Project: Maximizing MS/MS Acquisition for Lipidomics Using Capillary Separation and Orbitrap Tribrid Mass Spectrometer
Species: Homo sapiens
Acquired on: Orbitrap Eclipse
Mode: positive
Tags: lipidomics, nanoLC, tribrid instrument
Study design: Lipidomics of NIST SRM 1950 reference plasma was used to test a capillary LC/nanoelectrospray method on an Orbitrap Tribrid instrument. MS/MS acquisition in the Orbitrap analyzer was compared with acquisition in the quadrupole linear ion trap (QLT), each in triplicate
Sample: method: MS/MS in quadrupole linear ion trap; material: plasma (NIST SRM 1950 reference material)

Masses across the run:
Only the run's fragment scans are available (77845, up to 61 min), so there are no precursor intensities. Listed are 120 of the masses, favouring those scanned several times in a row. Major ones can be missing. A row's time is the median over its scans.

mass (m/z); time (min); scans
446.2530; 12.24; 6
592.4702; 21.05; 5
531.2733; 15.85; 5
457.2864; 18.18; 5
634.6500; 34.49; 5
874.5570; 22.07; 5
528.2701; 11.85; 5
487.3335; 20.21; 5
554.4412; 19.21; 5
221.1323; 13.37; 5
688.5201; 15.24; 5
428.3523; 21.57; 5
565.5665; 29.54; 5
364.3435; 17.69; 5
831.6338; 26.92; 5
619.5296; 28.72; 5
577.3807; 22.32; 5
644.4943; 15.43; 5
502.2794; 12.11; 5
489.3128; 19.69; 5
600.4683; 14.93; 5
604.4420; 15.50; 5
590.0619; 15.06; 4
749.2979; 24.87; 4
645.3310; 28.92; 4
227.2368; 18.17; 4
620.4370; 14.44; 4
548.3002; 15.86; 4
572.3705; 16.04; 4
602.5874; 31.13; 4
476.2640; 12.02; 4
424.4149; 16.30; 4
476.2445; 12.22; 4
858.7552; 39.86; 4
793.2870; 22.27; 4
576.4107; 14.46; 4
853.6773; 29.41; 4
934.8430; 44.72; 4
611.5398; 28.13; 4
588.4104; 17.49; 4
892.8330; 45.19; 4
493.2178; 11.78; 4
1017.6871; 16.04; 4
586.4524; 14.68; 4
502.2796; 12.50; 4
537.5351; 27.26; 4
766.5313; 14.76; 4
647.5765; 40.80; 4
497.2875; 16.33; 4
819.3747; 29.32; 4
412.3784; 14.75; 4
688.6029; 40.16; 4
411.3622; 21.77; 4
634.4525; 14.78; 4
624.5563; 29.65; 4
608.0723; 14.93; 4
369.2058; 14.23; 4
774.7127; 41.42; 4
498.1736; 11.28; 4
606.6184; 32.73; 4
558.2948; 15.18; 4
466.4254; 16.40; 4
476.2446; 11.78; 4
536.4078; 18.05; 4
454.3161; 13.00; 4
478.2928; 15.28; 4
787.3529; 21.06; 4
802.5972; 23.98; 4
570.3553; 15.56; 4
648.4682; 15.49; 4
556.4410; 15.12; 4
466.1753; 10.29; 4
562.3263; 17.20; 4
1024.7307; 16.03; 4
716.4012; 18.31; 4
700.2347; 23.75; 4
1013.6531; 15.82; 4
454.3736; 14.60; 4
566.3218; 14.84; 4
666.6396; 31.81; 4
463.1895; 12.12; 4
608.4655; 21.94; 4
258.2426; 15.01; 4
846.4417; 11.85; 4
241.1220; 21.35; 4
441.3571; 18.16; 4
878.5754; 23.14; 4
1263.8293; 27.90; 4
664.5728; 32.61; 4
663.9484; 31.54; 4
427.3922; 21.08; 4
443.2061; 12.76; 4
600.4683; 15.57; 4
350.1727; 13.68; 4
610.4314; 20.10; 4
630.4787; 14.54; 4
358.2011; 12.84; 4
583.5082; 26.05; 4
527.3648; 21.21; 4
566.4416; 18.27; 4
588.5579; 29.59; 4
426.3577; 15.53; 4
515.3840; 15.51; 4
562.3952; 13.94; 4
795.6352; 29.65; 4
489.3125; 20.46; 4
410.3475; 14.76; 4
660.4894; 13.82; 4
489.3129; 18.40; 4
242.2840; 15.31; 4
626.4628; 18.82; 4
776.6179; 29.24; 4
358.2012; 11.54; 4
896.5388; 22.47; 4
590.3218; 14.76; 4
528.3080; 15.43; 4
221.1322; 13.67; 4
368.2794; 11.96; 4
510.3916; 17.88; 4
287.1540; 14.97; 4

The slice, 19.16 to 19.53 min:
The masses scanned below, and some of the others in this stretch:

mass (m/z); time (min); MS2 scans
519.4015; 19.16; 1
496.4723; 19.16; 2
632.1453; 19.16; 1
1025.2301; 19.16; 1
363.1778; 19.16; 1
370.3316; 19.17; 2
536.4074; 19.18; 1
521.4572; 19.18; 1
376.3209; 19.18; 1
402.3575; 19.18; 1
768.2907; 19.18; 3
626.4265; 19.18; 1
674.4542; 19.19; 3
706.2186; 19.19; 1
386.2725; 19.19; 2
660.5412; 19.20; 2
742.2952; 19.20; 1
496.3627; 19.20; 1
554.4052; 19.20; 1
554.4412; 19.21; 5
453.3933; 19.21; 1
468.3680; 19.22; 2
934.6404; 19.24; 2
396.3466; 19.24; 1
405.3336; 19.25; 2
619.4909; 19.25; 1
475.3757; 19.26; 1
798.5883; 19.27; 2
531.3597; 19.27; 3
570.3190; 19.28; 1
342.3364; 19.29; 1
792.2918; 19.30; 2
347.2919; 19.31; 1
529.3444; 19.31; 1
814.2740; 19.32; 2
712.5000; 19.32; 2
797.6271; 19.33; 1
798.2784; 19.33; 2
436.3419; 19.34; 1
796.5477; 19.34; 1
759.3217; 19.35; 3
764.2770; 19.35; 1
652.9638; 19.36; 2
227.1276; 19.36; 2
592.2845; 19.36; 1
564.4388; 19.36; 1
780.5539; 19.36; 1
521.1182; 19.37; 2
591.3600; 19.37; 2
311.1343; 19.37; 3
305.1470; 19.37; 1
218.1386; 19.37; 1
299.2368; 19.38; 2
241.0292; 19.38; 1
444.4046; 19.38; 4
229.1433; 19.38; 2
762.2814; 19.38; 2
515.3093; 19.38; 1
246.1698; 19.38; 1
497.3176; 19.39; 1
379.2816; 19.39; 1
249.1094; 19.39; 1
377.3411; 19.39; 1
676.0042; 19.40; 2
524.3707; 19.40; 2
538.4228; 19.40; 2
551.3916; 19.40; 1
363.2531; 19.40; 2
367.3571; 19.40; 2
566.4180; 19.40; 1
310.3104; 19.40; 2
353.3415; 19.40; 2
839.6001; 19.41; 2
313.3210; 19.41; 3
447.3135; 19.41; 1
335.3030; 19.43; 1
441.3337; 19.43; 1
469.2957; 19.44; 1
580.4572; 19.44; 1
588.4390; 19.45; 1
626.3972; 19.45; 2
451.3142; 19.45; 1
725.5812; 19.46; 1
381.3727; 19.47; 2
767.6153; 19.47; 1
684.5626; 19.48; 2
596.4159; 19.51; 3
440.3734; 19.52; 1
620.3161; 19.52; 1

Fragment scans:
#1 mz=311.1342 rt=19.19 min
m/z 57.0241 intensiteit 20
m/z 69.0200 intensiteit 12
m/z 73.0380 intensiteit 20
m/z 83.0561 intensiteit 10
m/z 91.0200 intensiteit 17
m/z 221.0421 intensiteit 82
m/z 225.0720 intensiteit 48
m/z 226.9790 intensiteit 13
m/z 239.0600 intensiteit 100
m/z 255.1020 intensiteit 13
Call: Reads as siloxane background ion. This scan alone may not settle the call. Confidence 0.93.

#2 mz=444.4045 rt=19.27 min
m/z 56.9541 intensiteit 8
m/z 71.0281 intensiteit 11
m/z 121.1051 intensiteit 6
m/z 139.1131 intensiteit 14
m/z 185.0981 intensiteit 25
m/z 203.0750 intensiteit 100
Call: The ion is C26H54NO4+. This scan alone may not settle the call. Some main peaks are unassigned, so the spectrum may be mixed.

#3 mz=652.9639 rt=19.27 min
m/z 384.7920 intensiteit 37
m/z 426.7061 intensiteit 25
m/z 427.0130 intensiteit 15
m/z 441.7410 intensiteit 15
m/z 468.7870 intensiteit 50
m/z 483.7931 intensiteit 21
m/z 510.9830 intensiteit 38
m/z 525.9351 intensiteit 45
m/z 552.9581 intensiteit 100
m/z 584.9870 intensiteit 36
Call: Reads as inorganic or metal-containing ion. Confidence 0.65.

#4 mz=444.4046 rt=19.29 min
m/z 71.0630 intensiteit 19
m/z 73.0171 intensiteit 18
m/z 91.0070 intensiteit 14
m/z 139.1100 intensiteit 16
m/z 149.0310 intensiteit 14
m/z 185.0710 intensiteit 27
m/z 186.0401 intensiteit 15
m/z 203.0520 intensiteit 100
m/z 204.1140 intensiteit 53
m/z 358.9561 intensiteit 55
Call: Best ion formula, uncertain: C26H54NO4+. Some main peaks are unassigned, so the spectrum may be mixed.

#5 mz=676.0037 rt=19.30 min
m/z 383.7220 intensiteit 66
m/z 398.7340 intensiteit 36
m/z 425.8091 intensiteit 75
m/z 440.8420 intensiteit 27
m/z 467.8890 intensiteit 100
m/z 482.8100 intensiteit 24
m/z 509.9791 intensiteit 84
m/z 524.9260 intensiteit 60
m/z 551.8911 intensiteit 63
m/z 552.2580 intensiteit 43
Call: Reads as inorganic or metal-containing ion. Confidence 0.65.

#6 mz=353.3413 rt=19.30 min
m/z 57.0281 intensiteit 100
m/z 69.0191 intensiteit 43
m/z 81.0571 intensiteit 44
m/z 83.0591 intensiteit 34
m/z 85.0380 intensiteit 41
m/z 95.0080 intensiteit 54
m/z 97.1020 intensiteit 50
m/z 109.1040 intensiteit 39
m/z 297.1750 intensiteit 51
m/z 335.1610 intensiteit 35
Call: Formula: undetermined. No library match.

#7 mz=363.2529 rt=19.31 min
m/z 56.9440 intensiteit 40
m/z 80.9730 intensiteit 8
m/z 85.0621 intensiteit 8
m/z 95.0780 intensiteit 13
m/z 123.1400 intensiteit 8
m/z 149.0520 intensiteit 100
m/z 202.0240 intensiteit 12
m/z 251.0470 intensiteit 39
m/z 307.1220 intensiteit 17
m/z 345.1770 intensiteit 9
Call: Best ion formula, uncertain: C22H35O4+. Some main peaks are unassigned, so the spectrum may be mixed.

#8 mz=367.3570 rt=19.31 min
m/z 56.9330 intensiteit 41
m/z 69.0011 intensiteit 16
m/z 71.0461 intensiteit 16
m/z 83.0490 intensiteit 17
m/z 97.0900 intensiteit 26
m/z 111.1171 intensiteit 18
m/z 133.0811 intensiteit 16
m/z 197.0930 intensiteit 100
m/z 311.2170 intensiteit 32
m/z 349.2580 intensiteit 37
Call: Best ion formula, uncertain: C24H47O2+. Some main peaks are unassigned, so the spectrum may be mixed.

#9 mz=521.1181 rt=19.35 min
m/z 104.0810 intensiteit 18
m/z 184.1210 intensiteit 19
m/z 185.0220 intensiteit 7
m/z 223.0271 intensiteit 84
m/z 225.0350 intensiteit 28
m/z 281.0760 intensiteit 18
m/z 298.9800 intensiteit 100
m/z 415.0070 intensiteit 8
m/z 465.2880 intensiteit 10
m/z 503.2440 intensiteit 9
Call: Reads as siloxane background ion. This scan alone may not settle the call. Confidence 0.93.

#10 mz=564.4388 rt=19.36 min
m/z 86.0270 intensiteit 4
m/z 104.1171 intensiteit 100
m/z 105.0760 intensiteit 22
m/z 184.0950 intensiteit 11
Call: The ion is C30H63NO6P+. This scan alone may not settle the call. Some main peaks are unassigned, so the spectrum may be mixed.

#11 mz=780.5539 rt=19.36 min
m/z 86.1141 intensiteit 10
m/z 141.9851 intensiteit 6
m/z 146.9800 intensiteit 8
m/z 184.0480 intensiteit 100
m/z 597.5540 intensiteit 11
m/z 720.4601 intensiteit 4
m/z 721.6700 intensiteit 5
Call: Tentatively the lipid PC 36:5 (C44H79NO8P, [M]+). Confidence 0.63.

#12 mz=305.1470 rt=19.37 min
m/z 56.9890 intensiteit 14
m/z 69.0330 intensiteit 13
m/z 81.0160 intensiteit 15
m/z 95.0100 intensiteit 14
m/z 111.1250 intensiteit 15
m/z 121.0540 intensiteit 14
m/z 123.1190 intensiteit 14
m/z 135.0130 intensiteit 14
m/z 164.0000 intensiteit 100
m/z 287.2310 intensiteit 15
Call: Best ion formula, uncertain: C14H22N2NaO4+. This ion alone may not settle the call. Some main peaks are unassigned, so the spectrum may be mixed.

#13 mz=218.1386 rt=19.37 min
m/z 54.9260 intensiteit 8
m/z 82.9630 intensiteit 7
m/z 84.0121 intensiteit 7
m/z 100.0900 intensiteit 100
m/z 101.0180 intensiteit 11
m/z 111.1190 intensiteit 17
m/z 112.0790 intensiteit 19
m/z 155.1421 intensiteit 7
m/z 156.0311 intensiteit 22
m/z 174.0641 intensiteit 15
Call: Best ion formula, uncertain: C10H20NO4+. Some main peaks are unassigned, so the spectrum may be mixed.

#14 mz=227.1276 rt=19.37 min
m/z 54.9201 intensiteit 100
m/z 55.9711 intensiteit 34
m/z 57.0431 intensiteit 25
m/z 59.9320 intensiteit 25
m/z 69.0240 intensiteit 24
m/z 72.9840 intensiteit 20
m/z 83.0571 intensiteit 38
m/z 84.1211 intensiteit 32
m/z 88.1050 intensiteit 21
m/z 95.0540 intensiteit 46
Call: The ion is C12H19O4+. This scan alone may not settle the call. Some main peaks are unassigned, so the spectrum may be mixed.

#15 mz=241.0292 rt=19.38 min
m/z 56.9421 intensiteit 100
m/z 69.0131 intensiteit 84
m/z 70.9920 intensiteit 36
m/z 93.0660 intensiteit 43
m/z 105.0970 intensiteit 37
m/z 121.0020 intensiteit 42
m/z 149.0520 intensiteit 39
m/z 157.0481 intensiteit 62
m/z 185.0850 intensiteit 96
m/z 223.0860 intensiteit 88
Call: Best ion formula, uncertain: C12H10NaO2S+. This ion alone may not settle the call.

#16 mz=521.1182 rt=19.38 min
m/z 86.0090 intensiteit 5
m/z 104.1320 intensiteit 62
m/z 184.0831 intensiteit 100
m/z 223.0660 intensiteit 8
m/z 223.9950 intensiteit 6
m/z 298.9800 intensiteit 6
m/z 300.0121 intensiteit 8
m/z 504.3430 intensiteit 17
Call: Reads as siloxane background ion. This scan alone may not settle the call. Confidence 0.93.

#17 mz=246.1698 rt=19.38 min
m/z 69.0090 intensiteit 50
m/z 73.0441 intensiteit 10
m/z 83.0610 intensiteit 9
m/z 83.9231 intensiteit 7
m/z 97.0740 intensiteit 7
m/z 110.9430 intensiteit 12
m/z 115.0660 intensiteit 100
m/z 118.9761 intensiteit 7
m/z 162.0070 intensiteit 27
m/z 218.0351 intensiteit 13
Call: Best ion formula, uncertain: C12H24NO4+. Some main peaks are unassigned, so the spectrum may be mixed.

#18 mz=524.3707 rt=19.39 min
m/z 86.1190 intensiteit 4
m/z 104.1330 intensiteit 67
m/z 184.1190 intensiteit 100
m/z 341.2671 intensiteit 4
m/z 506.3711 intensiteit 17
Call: The ion is C26H55NO7P+. This scan alone may not settle the call. Some main peaks are unassigned, so the spectrum may be mixed.

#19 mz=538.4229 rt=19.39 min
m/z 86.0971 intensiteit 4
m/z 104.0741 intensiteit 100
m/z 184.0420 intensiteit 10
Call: Best ion formula, uncertain: C28H61NO6P+. Confidence 0.89.
Ranked candidates for C28H60NO6P [M+H]+:
- 10% [bis(2-hydroxyethyl)amino] 2-butyloctyl dodecyl phosphate, CCCCCCCCCCCCOP(=O)(OCC(CCCC)CCCCCC)ON(CCO)CCO
- 90% other

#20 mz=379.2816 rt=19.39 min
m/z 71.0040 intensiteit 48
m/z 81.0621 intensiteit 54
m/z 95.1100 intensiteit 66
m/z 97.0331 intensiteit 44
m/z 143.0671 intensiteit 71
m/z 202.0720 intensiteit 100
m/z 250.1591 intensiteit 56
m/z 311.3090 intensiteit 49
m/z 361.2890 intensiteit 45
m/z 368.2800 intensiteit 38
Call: Best ion formula, uncertain: C21H40NaO4+. This ion alone may not settle the call.

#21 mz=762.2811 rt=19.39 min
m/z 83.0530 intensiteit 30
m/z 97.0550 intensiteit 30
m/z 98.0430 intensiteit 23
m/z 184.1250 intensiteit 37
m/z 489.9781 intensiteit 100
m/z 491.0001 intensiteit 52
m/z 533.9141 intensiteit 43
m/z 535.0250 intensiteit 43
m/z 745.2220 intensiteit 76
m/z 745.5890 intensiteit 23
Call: Best ion formula, uncertain: C33H48NO19+. Some main peaks are unassigned, so the spectrum may be mixed.

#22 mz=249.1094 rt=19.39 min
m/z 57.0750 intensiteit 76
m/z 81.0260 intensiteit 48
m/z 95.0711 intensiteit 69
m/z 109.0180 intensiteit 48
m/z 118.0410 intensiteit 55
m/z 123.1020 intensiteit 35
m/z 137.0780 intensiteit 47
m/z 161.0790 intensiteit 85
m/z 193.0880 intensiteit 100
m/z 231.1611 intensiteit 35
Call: Formula: undetermined. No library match.

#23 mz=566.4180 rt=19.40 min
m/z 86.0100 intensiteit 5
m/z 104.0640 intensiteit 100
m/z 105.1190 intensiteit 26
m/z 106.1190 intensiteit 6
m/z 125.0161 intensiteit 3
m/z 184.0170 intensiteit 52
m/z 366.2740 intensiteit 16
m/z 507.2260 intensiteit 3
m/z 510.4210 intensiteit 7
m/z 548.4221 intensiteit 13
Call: Best ion formula, uncertain: C29H61NO7P+.

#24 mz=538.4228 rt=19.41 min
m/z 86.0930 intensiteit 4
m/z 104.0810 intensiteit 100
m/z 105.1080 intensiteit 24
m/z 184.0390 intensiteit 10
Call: Best ion formula, uncertain: C28H61NO6P+. This scan alone may not settle the call. Some main peaks are unassigned, so the spectrum may be mixed.

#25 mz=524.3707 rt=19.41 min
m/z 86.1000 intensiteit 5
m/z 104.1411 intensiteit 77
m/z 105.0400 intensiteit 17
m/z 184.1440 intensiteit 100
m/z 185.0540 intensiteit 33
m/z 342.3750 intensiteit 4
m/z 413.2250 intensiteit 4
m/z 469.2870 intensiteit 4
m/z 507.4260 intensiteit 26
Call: The ion is C26H55NO7P+. This scan alone may not settle the call.

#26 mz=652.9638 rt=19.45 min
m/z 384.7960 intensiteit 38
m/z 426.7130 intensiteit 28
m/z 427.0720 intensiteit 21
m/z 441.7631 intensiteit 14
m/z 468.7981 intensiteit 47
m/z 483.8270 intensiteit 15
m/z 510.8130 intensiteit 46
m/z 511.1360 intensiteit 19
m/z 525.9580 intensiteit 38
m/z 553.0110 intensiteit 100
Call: Reads as inorganic or metal-containing ion. Confidence 0.65.

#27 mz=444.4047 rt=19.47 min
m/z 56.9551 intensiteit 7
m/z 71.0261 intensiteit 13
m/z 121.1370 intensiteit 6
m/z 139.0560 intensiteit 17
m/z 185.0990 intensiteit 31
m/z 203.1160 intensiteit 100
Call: The ion is C26H54NO4+. This scan alone may not settle the call.

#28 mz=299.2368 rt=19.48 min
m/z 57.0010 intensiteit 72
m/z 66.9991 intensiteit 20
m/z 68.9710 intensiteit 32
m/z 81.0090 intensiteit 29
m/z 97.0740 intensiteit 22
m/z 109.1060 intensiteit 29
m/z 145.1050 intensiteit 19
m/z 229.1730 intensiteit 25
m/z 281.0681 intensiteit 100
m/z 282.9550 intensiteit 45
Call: Formula: undetermined. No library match.

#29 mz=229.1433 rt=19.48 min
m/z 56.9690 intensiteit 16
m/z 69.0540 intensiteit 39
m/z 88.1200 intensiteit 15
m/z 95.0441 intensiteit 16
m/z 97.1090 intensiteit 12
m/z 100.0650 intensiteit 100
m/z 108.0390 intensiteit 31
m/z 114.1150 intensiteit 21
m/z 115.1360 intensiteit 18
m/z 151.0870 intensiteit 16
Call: Formula: undetermined. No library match.

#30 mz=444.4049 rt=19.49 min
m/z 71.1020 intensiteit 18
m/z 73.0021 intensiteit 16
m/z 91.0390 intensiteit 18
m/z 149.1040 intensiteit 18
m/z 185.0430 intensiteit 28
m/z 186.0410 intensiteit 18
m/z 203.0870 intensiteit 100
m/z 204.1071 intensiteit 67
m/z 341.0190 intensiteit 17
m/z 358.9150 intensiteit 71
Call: Best ion formula, uncertain: C26H54NO4+. Some main peaks are unassigned, so the spectrum may be mixed.

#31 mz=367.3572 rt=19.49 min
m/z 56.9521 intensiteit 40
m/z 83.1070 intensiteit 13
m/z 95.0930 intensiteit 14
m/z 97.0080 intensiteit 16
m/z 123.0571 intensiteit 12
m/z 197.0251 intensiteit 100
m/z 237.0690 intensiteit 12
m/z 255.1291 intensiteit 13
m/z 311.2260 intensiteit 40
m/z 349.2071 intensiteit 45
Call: Best ion formula, uncertain: C24H47O2+. Some main peaks are unassigned, so the spectrum may be mixed.

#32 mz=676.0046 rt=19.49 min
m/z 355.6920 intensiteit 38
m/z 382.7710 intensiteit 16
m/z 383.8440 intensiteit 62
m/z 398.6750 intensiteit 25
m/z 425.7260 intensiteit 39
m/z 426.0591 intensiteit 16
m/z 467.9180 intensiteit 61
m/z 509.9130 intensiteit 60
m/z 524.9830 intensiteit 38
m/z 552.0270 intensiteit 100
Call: Reads as inorganic or metal-containing ion. Confidence 0.65.

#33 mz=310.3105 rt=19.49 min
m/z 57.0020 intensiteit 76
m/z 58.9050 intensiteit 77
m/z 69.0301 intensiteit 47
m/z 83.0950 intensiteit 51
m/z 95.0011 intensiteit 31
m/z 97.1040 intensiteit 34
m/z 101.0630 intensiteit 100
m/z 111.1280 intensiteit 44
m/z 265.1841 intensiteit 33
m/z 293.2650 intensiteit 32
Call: Best ion formula, uncertain: C20H40NO+. This ion alone may not settle the call. Some main peaks are unassigned, so the spectrum may be mixed.

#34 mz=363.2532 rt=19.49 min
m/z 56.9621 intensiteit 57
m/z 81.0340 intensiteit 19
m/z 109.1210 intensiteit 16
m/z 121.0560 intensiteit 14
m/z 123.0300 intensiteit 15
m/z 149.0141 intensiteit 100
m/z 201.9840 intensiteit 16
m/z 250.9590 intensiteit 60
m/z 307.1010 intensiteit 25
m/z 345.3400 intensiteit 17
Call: Best ion formula, uncertain: C22H35O4+. Some main peaks are unassigned, so the spectrum may be mixed.

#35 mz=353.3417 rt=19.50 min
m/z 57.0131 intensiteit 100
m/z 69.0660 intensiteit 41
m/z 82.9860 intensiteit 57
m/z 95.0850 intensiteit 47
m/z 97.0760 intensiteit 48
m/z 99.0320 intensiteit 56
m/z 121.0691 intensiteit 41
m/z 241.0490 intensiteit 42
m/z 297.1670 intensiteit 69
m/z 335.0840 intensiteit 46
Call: Formula: undetermined. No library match.

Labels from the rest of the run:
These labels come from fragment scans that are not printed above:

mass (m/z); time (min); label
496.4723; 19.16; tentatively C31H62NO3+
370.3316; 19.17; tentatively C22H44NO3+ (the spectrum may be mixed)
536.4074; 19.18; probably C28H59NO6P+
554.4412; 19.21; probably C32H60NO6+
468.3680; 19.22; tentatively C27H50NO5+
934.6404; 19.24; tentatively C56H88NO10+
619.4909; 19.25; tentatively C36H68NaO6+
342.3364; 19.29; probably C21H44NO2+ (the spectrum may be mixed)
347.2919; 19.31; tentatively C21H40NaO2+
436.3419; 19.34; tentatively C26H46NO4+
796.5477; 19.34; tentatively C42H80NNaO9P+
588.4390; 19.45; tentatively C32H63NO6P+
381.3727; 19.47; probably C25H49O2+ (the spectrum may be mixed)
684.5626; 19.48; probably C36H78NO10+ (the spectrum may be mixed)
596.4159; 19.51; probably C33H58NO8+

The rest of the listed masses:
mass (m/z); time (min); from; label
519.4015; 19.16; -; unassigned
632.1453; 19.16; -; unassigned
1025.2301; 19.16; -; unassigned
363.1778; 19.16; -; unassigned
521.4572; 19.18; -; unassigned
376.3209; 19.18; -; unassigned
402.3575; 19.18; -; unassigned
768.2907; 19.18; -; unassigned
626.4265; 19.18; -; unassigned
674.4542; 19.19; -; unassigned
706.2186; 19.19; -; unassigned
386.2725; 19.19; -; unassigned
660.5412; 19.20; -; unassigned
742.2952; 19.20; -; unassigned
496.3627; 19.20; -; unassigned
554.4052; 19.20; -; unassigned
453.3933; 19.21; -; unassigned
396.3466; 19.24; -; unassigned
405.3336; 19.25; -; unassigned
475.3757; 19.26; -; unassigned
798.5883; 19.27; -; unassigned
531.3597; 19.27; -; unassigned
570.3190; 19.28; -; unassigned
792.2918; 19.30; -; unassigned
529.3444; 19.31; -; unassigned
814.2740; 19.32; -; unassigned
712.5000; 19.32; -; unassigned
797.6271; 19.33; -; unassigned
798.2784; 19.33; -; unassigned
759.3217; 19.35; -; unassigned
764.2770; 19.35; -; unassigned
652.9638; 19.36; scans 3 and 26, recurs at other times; probably an inorganic or metal-containing ion (perhaps background, or a peak's tail)
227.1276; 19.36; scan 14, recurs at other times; probably C12H19O4+ (the spectrum may be mixed) (perhaps background, or a peak's tail)
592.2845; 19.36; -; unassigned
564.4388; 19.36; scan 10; probably C30H63NO6P+ (the spectrum may be mixed)
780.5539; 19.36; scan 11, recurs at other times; tentatively PC 36:5, C44H79NO8P [M]+ (perhaps background, or a peak's tail)
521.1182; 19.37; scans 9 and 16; probably a siloxane background ion
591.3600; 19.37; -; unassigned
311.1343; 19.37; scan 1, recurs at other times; probably a siloxane background ion (perhaps background, or a peak's tail)
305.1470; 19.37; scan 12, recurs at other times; tentatively C14H22N2NaO4+ (the spectrum may be mixed) (perhaps background, or a peak's tail)
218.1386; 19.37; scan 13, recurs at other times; tentatively C10H20NO4+ (the spectrum may be mixed) (perhaps background, or a peak's tail)
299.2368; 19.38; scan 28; unassigned
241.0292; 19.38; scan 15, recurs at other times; tentatively C12H10NaO2S+ (perhaps background, or a peak's tail)
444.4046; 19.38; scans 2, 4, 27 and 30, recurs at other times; probably C26H54NO4+ (the spectrum may be mixed) (perhaps background, or a peak's tail)
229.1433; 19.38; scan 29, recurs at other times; unassigned (perhaps background, or a peak's tail)
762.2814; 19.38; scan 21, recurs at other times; tentatively C33H48NO19+ (the spectrum may be mixed) (perhaps background, or a peak's tail)
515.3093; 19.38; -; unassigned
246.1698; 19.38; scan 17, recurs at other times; tentatively C12H24NO4+ (the spectrum may be mixed) (perhaps background, or a peak's tail)
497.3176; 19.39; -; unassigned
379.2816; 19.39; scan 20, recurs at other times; tentatively C21H40NaO4+ (perhaps background, or a peak's tail)
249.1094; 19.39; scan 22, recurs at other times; unassigned (perhaps background, or a peak's tail)
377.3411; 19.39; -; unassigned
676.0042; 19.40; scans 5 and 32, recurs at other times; probably an inorganic or metal-containing ion (perhaps background, or a peak's tail)
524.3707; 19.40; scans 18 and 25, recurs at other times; probably C26H55NO7P+ (the spectrum may be mixed) (perhaps background, or a peak's tail)
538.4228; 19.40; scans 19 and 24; tentatively C28H61NO6P+
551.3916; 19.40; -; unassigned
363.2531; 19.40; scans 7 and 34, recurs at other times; tentatively C22H35O4+ (the spectrum may be mixed) (perhaps background, or a peak's tail)
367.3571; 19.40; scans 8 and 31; tentatively C24H47O2+ (the spectrum may be mixed)
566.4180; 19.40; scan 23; tentatively C29H61NO7P+
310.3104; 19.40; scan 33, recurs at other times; tentatively C20H40NO+ (the spectrum may be mixed) (perhaps background, or a peak's tail)
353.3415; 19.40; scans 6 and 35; unassigned
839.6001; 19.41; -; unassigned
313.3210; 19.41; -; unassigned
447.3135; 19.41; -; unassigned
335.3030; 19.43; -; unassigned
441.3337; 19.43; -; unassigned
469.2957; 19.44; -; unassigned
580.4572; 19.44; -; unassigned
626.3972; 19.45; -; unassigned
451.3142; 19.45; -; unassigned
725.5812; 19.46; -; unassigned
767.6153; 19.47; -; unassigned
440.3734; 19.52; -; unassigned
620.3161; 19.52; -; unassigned